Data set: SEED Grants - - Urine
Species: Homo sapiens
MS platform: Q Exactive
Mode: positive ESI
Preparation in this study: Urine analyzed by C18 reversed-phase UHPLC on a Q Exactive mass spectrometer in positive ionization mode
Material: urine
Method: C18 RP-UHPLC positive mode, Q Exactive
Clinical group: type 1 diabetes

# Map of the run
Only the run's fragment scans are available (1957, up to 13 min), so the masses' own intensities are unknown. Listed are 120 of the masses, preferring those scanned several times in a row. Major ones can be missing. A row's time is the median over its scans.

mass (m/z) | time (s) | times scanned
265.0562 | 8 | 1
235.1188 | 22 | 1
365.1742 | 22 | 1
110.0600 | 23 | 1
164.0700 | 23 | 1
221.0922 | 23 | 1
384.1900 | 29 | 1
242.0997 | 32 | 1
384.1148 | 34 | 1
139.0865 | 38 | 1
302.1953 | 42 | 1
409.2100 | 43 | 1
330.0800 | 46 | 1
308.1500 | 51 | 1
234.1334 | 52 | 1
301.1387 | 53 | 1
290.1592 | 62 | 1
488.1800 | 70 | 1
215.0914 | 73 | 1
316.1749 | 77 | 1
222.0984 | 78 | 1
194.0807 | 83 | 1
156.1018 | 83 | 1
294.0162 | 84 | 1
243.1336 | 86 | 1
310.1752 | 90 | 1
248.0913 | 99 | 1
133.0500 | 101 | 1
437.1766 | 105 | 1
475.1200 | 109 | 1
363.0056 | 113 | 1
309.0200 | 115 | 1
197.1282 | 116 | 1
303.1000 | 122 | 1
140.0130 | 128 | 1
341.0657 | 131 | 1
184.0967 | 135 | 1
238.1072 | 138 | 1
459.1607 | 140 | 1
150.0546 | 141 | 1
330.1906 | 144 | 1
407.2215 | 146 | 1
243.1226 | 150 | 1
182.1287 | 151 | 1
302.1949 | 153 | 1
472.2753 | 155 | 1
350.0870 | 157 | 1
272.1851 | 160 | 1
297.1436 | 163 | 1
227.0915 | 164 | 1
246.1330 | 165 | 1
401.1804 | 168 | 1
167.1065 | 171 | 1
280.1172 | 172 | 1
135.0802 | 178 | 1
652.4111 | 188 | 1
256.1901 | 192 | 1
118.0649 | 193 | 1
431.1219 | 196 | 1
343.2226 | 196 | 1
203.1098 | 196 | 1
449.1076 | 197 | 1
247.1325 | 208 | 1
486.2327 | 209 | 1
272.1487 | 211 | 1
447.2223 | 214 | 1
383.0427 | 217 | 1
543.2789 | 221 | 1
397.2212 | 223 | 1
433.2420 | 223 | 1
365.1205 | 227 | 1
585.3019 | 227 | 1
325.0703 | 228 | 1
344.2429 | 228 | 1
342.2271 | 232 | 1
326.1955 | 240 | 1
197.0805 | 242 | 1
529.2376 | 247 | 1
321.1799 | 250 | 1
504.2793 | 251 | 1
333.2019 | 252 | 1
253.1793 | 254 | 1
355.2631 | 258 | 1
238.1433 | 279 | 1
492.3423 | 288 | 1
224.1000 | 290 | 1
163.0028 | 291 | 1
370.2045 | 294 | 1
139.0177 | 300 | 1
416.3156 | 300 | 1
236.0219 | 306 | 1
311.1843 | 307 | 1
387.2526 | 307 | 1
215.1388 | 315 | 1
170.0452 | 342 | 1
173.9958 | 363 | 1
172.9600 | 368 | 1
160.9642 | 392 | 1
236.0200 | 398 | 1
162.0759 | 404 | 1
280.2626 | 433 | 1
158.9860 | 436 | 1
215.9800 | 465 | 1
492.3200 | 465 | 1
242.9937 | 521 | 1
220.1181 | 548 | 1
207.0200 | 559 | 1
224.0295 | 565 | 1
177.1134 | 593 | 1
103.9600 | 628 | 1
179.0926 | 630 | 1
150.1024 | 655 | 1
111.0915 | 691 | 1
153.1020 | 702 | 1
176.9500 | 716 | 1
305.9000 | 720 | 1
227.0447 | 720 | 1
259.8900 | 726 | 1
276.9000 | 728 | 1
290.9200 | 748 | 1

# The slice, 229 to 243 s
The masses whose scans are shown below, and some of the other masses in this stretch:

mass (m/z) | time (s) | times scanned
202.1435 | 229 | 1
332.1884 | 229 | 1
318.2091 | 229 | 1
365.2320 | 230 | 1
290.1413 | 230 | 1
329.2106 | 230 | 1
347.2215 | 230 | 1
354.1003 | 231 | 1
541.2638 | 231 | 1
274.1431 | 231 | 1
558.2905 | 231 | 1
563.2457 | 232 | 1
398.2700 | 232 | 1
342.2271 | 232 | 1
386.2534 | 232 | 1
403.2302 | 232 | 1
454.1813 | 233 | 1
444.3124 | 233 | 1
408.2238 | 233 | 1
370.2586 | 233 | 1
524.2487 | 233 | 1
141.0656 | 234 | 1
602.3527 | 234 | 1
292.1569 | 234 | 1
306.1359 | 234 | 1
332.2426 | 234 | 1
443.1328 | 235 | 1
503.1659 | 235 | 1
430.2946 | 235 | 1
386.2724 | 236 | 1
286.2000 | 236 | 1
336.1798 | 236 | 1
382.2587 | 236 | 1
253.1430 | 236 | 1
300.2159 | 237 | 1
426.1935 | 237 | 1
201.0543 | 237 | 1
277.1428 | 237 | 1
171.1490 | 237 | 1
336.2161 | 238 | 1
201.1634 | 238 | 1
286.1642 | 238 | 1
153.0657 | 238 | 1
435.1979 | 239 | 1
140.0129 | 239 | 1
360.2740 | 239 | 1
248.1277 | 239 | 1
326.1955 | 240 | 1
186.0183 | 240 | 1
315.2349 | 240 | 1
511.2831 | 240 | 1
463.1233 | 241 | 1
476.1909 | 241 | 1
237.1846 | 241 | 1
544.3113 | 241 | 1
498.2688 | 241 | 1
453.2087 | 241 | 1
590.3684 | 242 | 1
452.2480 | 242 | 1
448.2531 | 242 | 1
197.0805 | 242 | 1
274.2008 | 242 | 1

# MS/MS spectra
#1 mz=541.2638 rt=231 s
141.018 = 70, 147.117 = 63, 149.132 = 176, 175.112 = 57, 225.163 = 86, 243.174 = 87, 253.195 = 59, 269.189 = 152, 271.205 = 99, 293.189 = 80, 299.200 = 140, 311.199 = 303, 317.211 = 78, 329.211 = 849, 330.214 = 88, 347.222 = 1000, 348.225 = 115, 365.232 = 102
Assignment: [M+H]+ of C27H40O11; a weak lead is CC12CCC(OC3OC(C(=O)O)C(O)C(O)C3O)CC1CCC1C2C(=O)CC2(C)C1CCC2(O)C(=O)CO or something close to it. (p = 0.52). Likely class: Steroids and steroid derivatives.
Peak formulas, by exact mass:
  141.018 = C6H5O4+
  147.117 = C11H15+
  149.132 = C11H17+
  175.112 = C12H15O+
  225.163 = C17H21+
  243.174 = C17H23O+
  253.195 = C19H25+
  269.189 = C19H25O+
  271.205 = C19H27O+
  293.189 = C21H25O+
  299.200 = C20H27O2+
  311.199 = C21H27O2+
  317.211 = C20H29O3+
  329.211 = C21H29O3+
  347.222 = C21H31O4+
  365.232 = C21H33O5+
Candidates for C27H40O11 [M+H]+, with the chance of each:
  CC12CCC(OC3OC(C(=O)O)C(O)C(O)C3O)CC1CCC1C2C(=O)CC2(C)C1CCC2(O)C(=O)CO (0.33)
  CC12CCC(O)CC1CCC1C2C(=O)CC2(C)C1CCC2(O)C(=O)COC1OC(C(=O)O)C(O)C(O)C1O (0.23)
  none of these (0.44)

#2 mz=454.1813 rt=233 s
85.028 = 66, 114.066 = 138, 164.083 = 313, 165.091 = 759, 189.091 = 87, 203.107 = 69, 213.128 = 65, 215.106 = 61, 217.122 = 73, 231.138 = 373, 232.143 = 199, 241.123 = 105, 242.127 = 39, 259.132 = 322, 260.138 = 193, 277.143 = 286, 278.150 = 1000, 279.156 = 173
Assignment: Precursor loses C6H8O6 to 278.150. Formula candidates: C20H28N3O9+, score 0.60. Top candidate: [M+H]+ of C20H27N3O9. Under C20H28N3O9+: fragments: 278.150 C14H20N3O3+, 277.143 C16H21O4+, 259.132 C16H19O3+, 241.123 C16H17O2+, 231.138 C15H19O2+, 217.122 C14H17O2+, 215.106 C14H15O2+, 213.128 C15H17O+, 203.107 C13H15O2+, 189.091 C12H13O2+, 165.091 C10H13O2+, 114.066 C4H8N3O+, 85.028 C4H5O2+.

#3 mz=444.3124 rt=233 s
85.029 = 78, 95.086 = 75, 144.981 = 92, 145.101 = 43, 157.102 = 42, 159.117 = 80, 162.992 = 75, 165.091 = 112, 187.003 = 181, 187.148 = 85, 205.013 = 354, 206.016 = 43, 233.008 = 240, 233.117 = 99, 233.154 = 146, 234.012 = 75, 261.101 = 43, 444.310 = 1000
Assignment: Low-mass fragments fit 165.091 C10H13O2+, 159.117 C12H15+, 157.102 C12H13+, 145.101 C11H13+, 95.086 C7H11+, 85.029 C4H5O2+.

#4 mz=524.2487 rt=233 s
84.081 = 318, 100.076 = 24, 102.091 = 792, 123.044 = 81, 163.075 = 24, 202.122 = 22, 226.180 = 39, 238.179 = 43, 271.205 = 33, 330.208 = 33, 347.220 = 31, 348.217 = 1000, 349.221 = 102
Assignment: Likely formula C26H37NO10 ([M+H]+, ion C26H38NO10+). (p = 0.73).
Peak formulas, by exact mass:
  84.081 = C5H10N+
  102.091 = C5H12NO+
  123.044 = C7H7O2+
  238.179 = C14H24NO2+
  348.217 = C20H30NO4+

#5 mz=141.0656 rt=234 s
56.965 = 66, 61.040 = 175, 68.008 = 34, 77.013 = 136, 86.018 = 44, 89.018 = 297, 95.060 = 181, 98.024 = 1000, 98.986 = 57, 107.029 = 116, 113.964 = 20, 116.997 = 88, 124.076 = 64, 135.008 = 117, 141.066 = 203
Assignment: Likely formula C6H8N2O2 ([M+H]+, ion C6H9N2O2+). (p = 0.73).
Peak formulas, by exact mass:
  77.013 = C4HN2+
  95.060 = C5H7N2+ (CH2O2 lost)
  98.024 = C4H4NO2+ (C2H5N lost)
  141.066 = precursor

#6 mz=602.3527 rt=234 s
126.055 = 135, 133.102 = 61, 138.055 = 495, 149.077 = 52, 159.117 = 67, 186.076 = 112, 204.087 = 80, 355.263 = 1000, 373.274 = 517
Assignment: Ion formula C30H52NO11+; adduct and structure open. (p = 0.99). Likely class: Steroids and steroid derivatives.
Peak formulas, by exact mass:
  133.102 = C10H13+
  159.117 = C12H15+
  186.076 = C8H12NO4+
  204.087 = C8H14NO5+
  373.274 = C24H37O3+

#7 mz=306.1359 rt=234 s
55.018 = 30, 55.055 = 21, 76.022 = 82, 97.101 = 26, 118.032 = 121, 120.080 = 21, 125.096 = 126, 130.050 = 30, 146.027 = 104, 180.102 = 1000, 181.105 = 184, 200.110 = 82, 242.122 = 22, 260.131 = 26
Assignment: Likely formula C13H23NO5S ([M+H]+, ion C13H24NO5S+). (p = 0.88). Likely class: Carboxylic acids and derivatives. This scan alone may not settle the call.
Peak formulas, by exact mass:
  76.022 = C2H6NS+
  118.032 = C4H8NOS+
  125.096 = C8H13O+
  146.027 = C5H8NO2S+
  180.102 = C10H14NO2+
  200.110 = C10H18NOS+

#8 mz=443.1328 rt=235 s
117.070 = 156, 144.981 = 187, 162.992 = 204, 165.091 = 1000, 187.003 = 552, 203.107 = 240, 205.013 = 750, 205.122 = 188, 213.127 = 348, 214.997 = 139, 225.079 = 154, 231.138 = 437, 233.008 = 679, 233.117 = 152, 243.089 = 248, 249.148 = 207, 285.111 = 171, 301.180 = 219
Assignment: Low-mass fragments fit 117.070 C9H9+.

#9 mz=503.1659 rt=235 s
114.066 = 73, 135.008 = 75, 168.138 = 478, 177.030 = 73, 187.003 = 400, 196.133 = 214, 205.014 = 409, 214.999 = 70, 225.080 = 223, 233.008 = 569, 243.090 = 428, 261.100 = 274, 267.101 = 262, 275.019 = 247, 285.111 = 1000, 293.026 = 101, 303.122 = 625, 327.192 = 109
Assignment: Low-mass fragments fit 168.138 C10H18NO+, 114.066 C4H8N3O+. Formula candidates: C25H31N2O5S2+, score 0.10.

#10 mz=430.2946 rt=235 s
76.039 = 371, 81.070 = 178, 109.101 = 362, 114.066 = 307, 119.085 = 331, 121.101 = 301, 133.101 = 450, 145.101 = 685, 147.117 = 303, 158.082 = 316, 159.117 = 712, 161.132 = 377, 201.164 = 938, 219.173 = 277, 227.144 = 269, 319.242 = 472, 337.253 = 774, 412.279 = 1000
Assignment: Ion formula C26H40NO4+; adduct and structure open. (p = 1.00). Likely class: Steroids and steroid derivatives.
Peak formulas, by exact mass:
  76.039 = C2H6NO2+
  81.070 = C6H9+
  109.101 = C8H13+
  119.085 = C9H11+
  121.101 = C9H13+
  133.101 = C10H13+
  145.101 = C11H13+
  147.117 = C11H15+
  158.082 = C7H12NO3+
  159.117 = C12H15+
  161.132 = C12H17+
  201.164 = C15H21+
  219.173 = C15H23O+
  227.144 = C16H19O+
  319.242 = C24H31+
  337.253 = C24H33O+ (C2H7NO3 lost)

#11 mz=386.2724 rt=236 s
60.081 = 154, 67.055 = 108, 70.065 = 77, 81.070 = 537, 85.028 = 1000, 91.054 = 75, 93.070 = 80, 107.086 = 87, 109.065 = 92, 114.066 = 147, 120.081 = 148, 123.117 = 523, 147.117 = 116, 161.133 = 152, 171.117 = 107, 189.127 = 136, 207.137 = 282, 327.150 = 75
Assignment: Formula candidates: C21H40NO3S+, score 0.57. Top candidate: [M+H]+ of C21H39NO3S. Under C21H40NO3S+: peaks explained: 189.127 C13H17O+, 171.117 C13H15+, 161.133 C12H17+, 147.117 C11H15+, 123.117 C9H15+, 120.081 C8H10N+, 109.065 C7H9O+, 107.086 C8H11+, 93.070 C7H9+, 91.054 C7H7+, 85.028 C4H5O2+, 81.070 C6H9+, 70.065 C4H8N+, 67.055 C5H7+, 60.081 C3H10N+.

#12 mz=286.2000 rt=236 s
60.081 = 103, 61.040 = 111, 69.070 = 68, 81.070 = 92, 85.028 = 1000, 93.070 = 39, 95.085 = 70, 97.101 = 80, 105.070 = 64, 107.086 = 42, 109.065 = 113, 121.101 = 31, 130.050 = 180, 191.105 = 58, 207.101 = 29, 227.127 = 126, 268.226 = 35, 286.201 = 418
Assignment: acylcarnitine; CAR 8:1; C15H27NO4; [M+H]+. Double-bond position and branching are not determined.
Peak formulas, by exact mass:
  60.081 = C3H10N+
  69.070 = C5H9+
  81.070 = C6H9+
  85.028 = C4H5O2+
  95.085 = C7H11+
  97.101 = C7H13+
  105.070 = C8H9+
  107.086 = C8H11+
  109.065 = C7H9O+
  130.050 = C5H8NO3+
  227.127 = C12H19O4+ (C3H9N lost)
  286.201 = precursor

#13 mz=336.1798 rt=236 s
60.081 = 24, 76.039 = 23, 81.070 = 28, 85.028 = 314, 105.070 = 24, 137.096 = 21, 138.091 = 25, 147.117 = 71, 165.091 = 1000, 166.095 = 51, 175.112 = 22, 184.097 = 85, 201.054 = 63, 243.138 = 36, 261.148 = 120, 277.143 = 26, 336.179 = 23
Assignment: Ion formula C18H26NO5+; adduct and structure open. (p = 1.00). Likely class: Carboxylic acids and derivatives.
Peak formulas, by exact mass:
  85.028 = C4H5O2+
  147.117 = C11H15+
  165.091 = C10H13O2+
  184.097 = C9H14NO3+
  261.148 = C16H21O3+ (C2H5NO2 lost)
  336.179 = precursor

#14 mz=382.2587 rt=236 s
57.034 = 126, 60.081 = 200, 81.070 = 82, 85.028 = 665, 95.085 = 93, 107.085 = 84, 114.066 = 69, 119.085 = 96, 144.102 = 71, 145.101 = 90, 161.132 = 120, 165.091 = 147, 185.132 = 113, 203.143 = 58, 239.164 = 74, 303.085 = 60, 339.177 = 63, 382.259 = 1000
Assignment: acylcarnitine; CAR 14:3;O; C21H35NO5; [M+H]+.
Peak formulas, by exact mass:
  57.034 = C3H5O+
  60.081 = C3H10N+
  81.070 = C6H9+
  85.028 = C4H5O2+
  95.085 = C7H11+
  107.085 = C8H11+
  119.085 = C9H11+
  144.102 = C7H14NO2+
  145.101 = C11H13+
  161.132 = C12H17+
  165.091 = C10H13O2+
  185.132 = C14H17+
  203.143 = C14H19O+
  239.164 = C14H23O3+
  382.259 = precursor

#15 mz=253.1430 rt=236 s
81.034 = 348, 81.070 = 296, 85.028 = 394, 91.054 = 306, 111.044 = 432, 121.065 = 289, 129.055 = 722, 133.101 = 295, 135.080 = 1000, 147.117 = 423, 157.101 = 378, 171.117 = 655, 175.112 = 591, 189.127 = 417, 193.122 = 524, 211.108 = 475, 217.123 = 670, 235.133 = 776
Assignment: Ion formula C14H21O4+; adduct and structure open. (p = 1.00).
Peak formulas, by exact mass:
  81.034 = C5H5O+
  81.070 = C6H9+
  85.028 = C4H5O2+
  91.054 = C7H7+
  111.044 = C6H7O2+
  121.065 = C8H9O+
  129.055 = C6H9O3+
  133.101 = C10H13+
  135.080 = C9H11O+
  147.117 = C11H15+
  157.101 = C12H13+
  171.117 = C13H15+
  175.112 = C12H15O+ (C2H6O3 lost)
  189.127 = C13H17O+ (CH2O2 + H2O lost)
  193.122 = C12H17O2+ (C2H4O2 lost)
  217.123 = C14H17O2+ (2 H2O lost)
  235.133 = C14H19O3+ (H2O lost)

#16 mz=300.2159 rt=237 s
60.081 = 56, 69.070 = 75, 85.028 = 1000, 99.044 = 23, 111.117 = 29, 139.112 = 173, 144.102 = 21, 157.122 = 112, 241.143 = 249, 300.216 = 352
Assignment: [M+H]+ of CAR 9:1, C16H29NO4 (rule-based lipid annotation). The chain is known only by its carbons and double bonds.
Peak formulas, by exact mass:
  60.081 = C3H10N+
  69.070 = C5H9+
  85.028 = C4H5O2+
  139.112 = C9H15O+
  157.122 = C9H17O2+
  241.143 = C13H21O4+ (C3H9N lost)
  300.216 = precursor

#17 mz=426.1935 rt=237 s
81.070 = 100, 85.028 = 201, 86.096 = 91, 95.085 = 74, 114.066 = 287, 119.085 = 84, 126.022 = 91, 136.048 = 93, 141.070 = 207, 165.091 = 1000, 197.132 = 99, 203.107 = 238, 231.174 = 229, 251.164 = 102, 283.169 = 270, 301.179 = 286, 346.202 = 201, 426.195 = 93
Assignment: Likely formula C21H31NO6S ([M+H]+, ion C21H32NO6S+). This scan alone may not settle the call. (p = 0.77).
Peak formulas, by exact mass:
  81.070 = C6H9+
  85.028 = C4H5O2+
  86.096 = C5H12N+
  95.085 = C7H11+
  119.085 = C9H11+
  126.022 = C2H8NO3S+
  141.070 = C11H9+
  165.091 = C10H13O2+
  197.132 = C15H17+
  203.107 = C13H15O2+
  231.174 = C16H23O+
  251.164 = C15H23O3+
  283.169 = C19H23O2+
  301.179 = C19H25O3+
  346.202 = C20H28NO4+ (CH4O2S lost)
  426.195 = precursor

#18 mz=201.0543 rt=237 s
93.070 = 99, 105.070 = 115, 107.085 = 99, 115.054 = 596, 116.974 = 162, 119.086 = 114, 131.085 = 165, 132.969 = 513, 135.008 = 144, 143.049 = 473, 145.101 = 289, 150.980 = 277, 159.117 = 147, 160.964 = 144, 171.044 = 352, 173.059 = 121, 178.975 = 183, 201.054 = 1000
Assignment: Ion formula C12H9O3+; adduct and structure open.

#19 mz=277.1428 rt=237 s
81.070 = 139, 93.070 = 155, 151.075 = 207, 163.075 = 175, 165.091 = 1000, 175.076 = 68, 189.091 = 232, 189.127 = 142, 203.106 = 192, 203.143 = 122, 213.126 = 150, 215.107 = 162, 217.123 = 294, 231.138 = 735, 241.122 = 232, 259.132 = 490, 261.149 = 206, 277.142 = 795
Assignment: Likely formula C16H20O4 ([M+H]+, ion C16H21O4+). (p = 0.82).
Peak formulas, by exact mass:
  81.070 = C6H9+
  93.070 = C7H9+
  151.075 = C9H11O2+
  163.075 = C10H11O2+
  165.091 = C10H13O2+
  175.076 = C11H11O2+
  189.091 = C12H13O2+ (C4H8O2 lost)
  189.127 = C13H17O+ (C3H4O3 lost)
  203.106 = C13H15O2+ (C3H6O2 lost)
  203.143 = C14H19O+ (C2H2O3 lost)
  213.126 = C15H17O+ (CH2O2 + H2O lost)
  215.107 = C14H15O2+ (C2H6O2 lost)
  217.123 = C14H17O2+ (C2H4O2 lost)
  231.138 = C15H19O2+ (CH2O2 lost)
  241.122 = C16H17O2+ (2 H2O lost)
  259.132 = C16H19O3+ (H2O lost)
  277.142 = precursor
Candidates, with the chance of each:
  CC1=C(C)C(=O)C(CCC2(C)CCC(=O)O2)=C(C)C1=O as [M+H]+ (0.21)
  CC(=CCC1=C(C)C(=O)C(C)=C(C)C1=O)CCC(=O)O as [M+H]+ (0.16)
  Tocopheronic acid, CC1=C(C)C(=O)C(CCC(C)(O)CCC(=O)O)=C(C)C1=O as [M+H-H2O]+ (0.07)
  none of these (0.56)

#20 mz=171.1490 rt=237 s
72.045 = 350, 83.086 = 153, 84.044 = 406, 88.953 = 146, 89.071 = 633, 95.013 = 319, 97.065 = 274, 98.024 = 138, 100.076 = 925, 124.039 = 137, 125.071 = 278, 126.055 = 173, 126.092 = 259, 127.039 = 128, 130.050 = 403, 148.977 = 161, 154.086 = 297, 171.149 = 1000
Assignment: Likely formula C9H18N2O ([M+H]+, ion C9H19N2O+). (p = 0.90).
Peak formulas, by exact mass:
  72.045 = C3H6NO+ (C6H13N lost)
  83.086 = C6H11+ (C3H8N2O lost)
  84.044 = C4H6NO+ (C5H13N lost)
  89.071 = C3H9N2O+ (C6H10 lost)
  97.065 = C6H9O+ (C3H10N2 lost)
  100.076 = C5H10NO+ (C4H9N lost)
  126.092 = C7H12NO+ (C2H7N lost)
  171.149 = precursor
Candidates for C9H18N2O [M+H]+, with the chance of each:
  3-Cyclohexyl-1,1-dimethylurea, CN(C)C(=O)NC1CCCCC1 (0.12)
  none of these (0.88)

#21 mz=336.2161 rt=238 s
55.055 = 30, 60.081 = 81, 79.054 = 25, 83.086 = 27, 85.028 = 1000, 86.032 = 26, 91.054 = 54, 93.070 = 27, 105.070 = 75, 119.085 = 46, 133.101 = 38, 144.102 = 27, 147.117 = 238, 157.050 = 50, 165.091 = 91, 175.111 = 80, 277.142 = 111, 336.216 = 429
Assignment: Ion formula C19H30NO4+; adduct and structure open. (p = 1.00). Likely class: Fatty Acyls.
Peak formulas, by exact mass:
  60.081 = C3H10N+
  85.028 = C4H5O2+
  91.054 = C7H7+
  105.070 = C8H9+
  119.085 = C9H11+
  147.117 = C11H15+
  157.050 = C7H9O4+
  165.091 = C10H13O2+
  175.111 = C12H15O+
  277.142 = C16H21O4+ (C3H9N lost)
  336.216 = precursor

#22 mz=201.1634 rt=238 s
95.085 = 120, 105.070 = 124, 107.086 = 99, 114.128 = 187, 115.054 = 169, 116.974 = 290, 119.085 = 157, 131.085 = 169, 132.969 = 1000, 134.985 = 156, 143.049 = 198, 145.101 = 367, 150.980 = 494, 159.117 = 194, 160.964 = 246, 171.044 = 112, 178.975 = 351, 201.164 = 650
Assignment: Ion formula C15H21+; adduct and structure open. Much of the strong signal is not assigned to this ion.

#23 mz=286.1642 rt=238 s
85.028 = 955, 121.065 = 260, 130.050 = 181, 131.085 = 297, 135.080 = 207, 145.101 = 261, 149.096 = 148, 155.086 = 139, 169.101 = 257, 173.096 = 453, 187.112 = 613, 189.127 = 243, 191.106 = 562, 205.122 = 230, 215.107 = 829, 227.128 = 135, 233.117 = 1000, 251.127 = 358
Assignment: Lipid: CAR 7:2;O (C14H23NO5, [M+H]+). Only the carbons, unsaturation and extra oxygens of the chain are known.
Peak formulas, by exact mass:
  85.028 = C4H5O2+
  121.065 = C8H9O+
  130.050 = C5H8NO3+
  131.085 = C10H11+
  135.080 = C9H11O+
  145.101 = C11H13+
  149.096 = C10H13O+
  155.086 = C12H11+
  169.101 = C13H13+
  173.096 = C12H13O+
  187.112 = C13H15O+
  189.127 = C13H17O+
  191.106 = C12H15O2+
  205.122 = C13H17O2+
  215.107 = C14H15O2+
  227.128 = C12H19O4+ (C2H5NO lost)
  233.117 = C14H17O3+ (2 H2O + NH3 lost)
  251.127 = C14H19O4+ (H2O + NH3 lost)

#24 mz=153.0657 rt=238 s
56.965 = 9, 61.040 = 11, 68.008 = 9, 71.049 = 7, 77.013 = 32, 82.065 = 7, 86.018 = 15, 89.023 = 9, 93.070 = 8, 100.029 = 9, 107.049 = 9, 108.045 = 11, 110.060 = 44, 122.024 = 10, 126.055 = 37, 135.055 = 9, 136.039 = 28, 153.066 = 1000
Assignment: Likely N1-Methyl-2-pyridone-5-carboxamide, Cn1cc(C(N)=O)ccc1=O (C7H8N2O2, [M+H]+). (p = 0.85).
Peak formulas, by exact mass:
  71.049 = C4H7O+ (C3H2N2O lost)
  77.013 = C4HN2+ (C3H8O2 lost)
  82.065 = C5H8N+ (C2HNO2 lost)
  108.045 = C6H6NO+ (CH3NO lost)
  110.060 = C6H8NO+ (HNCO lost)
  122.024 = C6H4NO2+ (CH5N lost)
  126.055 = C6H8NO2+ (HCN lost)
  135.055 = C7H7N2O+ (H2O lost)
  136.039 = C7H6NO2+ (NH3 lost)
  153.066 = precursor
Candidates for C7H8N2O2 [M+H]+, with the chance of each:
  N1-Methyl-2-pyridone-5-carboxamide, Cn1cc(C(N)=O)ccc1=O (0.85)
  none of these (0.15)

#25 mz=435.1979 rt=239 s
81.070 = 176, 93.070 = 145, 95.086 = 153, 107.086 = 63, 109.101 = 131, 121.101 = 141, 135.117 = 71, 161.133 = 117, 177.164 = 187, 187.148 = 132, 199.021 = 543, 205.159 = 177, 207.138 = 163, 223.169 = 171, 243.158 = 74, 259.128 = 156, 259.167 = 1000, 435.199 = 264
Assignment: Likely formula C21H32O8 ([M+Na]+, ion C21H32NaO8+). (p = 0.88).
Peak formulas, by exact mass:
  81.070 = C6H9+
  93.070 = C7H9+
  95.086 = C7H11+
  107.086 = C8H11+
  109.101 = C8H13+
  121.101 = C9H13+
  135.117 = C10H15+
  161.133 = C12H17+
  177.164 = C13H21+
  187.148 = C14H19+
  199.021 = C6H8NaO6+
  205.159 = C14H21O+
  207.138 = C13H19O2+
  223.169 = C14H23O2+
  243.158 = C13H23O4+
  259.167 = C15H24NaO2+
  435.199 = precursor

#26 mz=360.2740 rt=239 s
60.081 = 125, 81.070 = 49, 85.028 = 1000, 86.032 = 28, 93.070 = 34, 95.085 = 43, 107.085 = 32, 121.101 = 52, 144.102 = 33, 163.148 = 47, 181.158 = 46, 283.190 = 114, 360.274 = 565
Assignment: acylcarnitine; CAR 12:0;O; C19H37NO5; [M+H]+. Only the carbons, unsaturation and extra oxygens of the chain are known.
Peak formulas, by exact mass:
  60.081 = C3H10N+
  81.070 = C6H9+
  85.028 = C4H5O2+
  95.085 = C7H11+
  121.101 = C9H13+
  163.148 = C12H19+
  181.158 = C12H21O+
  283.190 = C16H27O4+
  360.274 = precursor

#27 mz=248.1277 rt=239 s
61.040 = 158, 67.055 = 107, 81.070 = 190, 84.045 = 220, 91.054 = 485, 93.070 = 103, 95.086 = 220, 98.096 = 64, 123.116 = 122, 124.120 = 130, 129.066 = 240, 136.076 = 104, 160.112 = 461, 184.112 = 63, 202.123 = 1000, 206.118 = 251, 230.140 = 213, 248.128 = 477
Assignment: Likely formula C14H17NO3 ([M+H]+, ion C14H18NO3+). (p = 0.85).
Peak formulas, by exact mass:
  67.055 = C5H7+
  81.070 = C6H9+
  84.045 = C4H6NO+
  91.054 = C7H7+
  93.070 = C7H9+
  95.086 = C7H11+
  98.096 = C6H12N+
  123.116 = C9H15+
  136.076 = C8H10NO+
  160.112 = C11H14N+ (C3H4O3 lost)
  184.112 = C13H14N+ (CH2O2 + H2O lost)
  202.123 = C13H16NO+ (CH2O2 lost)
  206.118 = C12H16NO2+ (C2H2O lost)
  248.128 = precursor
Candidates for C14H17NO3 [M+H]+, with the chance of each:
  2-(4-oxopent-2-en-2-ylamino)-3-phenylpropanoic acid, CC(=O)C=C(C)NC(Cc1ccccc1)C(=O)O (0.19)
  none of these (0.81)

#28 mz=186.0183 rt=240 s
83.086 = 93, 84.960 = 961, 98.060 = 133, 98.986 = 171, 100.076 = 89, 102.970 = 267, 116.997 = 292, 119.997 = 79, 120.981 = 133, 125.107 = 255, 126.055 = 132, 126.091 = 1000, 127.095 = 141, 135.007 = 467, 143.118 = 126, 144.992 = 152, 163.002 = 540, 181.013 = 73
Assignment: No annotation.

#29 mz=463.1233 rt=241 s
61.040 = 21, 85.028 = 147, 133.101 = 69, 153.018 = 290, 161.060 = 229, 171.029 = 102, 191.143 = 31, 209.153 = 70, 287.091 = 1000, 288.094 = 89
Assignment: Ion formula C22H23O11+; adduct and structure open. (p = 1.00). Likely class: Flavonoids.
Peak formulas, by exact mass:
  85.028 = C4H5O2+
  133.101 = C10H13+
  153.018 = C7H5O4+
  161.060 = C10H9O2+
  171.029 = C7H7O5+
  287.091 = C16H15O5+

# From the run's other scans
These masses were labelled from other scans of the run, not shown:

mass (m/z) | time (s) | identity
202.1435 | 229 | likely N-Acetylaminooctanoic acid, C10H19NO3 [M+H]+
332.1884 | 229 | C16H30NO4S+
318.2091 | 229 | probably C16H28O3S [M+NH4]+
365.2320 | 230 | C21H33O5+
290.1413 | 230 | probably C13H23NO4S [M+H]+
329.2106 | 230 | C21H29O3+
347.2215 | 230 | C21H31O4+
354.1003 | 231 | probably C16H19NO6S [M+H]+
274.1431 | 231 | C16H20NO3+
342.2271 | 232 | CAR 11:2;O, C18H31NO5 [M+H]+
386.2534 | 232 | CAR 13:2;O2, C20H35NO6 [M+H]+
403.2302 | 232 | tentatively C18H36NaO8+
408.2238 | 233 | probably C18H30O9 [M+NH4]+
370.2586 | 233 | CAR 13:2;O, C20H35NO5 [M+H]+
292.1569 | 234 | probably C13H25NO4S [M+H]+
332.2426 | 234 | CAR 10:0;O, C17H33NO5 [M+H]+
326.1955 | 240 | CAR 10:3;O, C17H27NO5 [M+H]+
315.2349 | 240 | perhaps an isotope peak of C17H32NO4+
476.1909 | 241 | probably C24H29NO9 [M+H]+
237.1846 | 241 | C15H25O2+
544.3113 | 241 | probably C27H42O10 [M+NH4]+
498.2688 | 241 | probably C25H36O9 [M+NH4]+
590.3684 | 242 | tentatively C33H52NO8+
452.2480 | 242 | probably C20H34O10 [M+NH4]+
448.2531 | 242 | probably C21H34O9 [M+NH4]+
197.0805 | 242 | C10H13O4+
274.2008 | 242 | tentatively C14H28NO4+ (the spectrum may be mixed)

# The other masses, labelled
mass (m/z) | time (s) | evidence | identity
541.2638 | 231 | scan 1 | tentatively CC12CCC(OC3OC(C(=O)O)C(O)C(O)C3O)CC1CCC1C2C(=O)CC2(C)C1CCC2(O)C(=O)CO or an isomer, C27H40O11 [M+H]+
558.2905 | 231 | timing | probably [M+NH4]+ of the molecule that gives 541.2638 (C27H40O11)
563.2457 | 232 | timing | probably [M+Na]+ of the molecule that gives 541.2638 (C27H40O11)
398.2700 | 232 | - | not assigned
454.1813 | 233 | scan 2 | not assigned
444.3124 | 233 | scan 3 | not assigned
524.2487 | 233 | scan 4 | probably C26H37NO10 [M+H]+
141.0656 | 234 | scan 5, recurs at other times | probably C6H8N2O2 [M+H]+ (perhaps background, or a peak's tail)
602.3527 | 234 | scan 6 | C30H52NO11+
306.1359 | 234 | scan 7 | probably C13H23NO5S [M+H]+
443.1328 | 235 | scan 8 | not assigned
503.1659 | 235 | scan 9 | not assigned
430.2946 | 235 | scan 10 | C26H40NO4+
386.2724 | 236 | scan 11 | not assigned
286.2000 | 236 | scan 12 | CAR 8:1, C15H27NO4 [M+H]+
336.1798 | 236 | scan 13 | C18H26NO5+
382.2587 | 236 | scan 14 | CAR 14:3;O, C21H35NO5 [M+H]+
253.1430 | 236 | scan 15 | C14H21O4+
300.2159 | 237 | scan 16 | CAR 9:1, C16H29NO4 [M+H]+
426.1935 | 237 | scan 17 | probably C21H31NO6S [M+H]+
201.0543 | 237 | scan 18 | probably C12H9O3+
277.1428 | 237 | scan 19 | probably C16H20O4 [M+H]+
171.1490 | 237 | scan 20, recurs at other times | probably C9H18N2O [M+H]+ (perhaps background, or a peak's tail)
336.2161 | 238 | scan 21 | C19H30NO4+
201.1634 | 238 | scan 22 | probably C15H21+ (the spectrum may be mixed)
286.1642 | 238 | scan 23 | CAR 7:2;O, C14H23NO5 [M+H]+
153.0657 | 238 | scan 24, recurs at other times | likely N1-Methyl-2-pyridone-5-carboxamide, C7H8N2O2 [M+H]+ (perhaps background, or a peak's tail)
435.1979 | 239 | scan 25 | probably C21H32O8 [M+Na]+
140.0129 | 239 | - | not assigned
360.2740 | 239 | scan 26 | CAR 12:0;O, C19H37NO5 [M+H]+
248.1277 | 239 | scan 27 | probably C14H17NO3 [M+H]+
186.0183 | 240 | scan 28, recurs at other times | not assigned (perhaps background, or a peak's tail)
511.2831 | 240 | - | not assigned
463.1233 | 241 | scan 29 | C22H23O11+
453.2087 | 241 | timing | probably [M+Na]+ of the molecule that gives 448.2531 (C21H34O9)

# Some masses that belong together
- At 231 s, 3 masses probably come from one molecule, tentatively CC12CCC(OC3OC(C(=O)O)C(O)C(O)C3O)CC1CCC1C2C(=O)CC2(C)C1CCC2(O)C(=O)CO or an isomer (C27H40O11): 541.2638 [M+H]+, 563.2457 [M+Na]+ and 558.2905 [M+NH4]+.
- At 242 s, 2 masses probably come from one molecule, C21H34O9: 448.2531 [M+NH4]+ and 453.2087 [M+Na]+.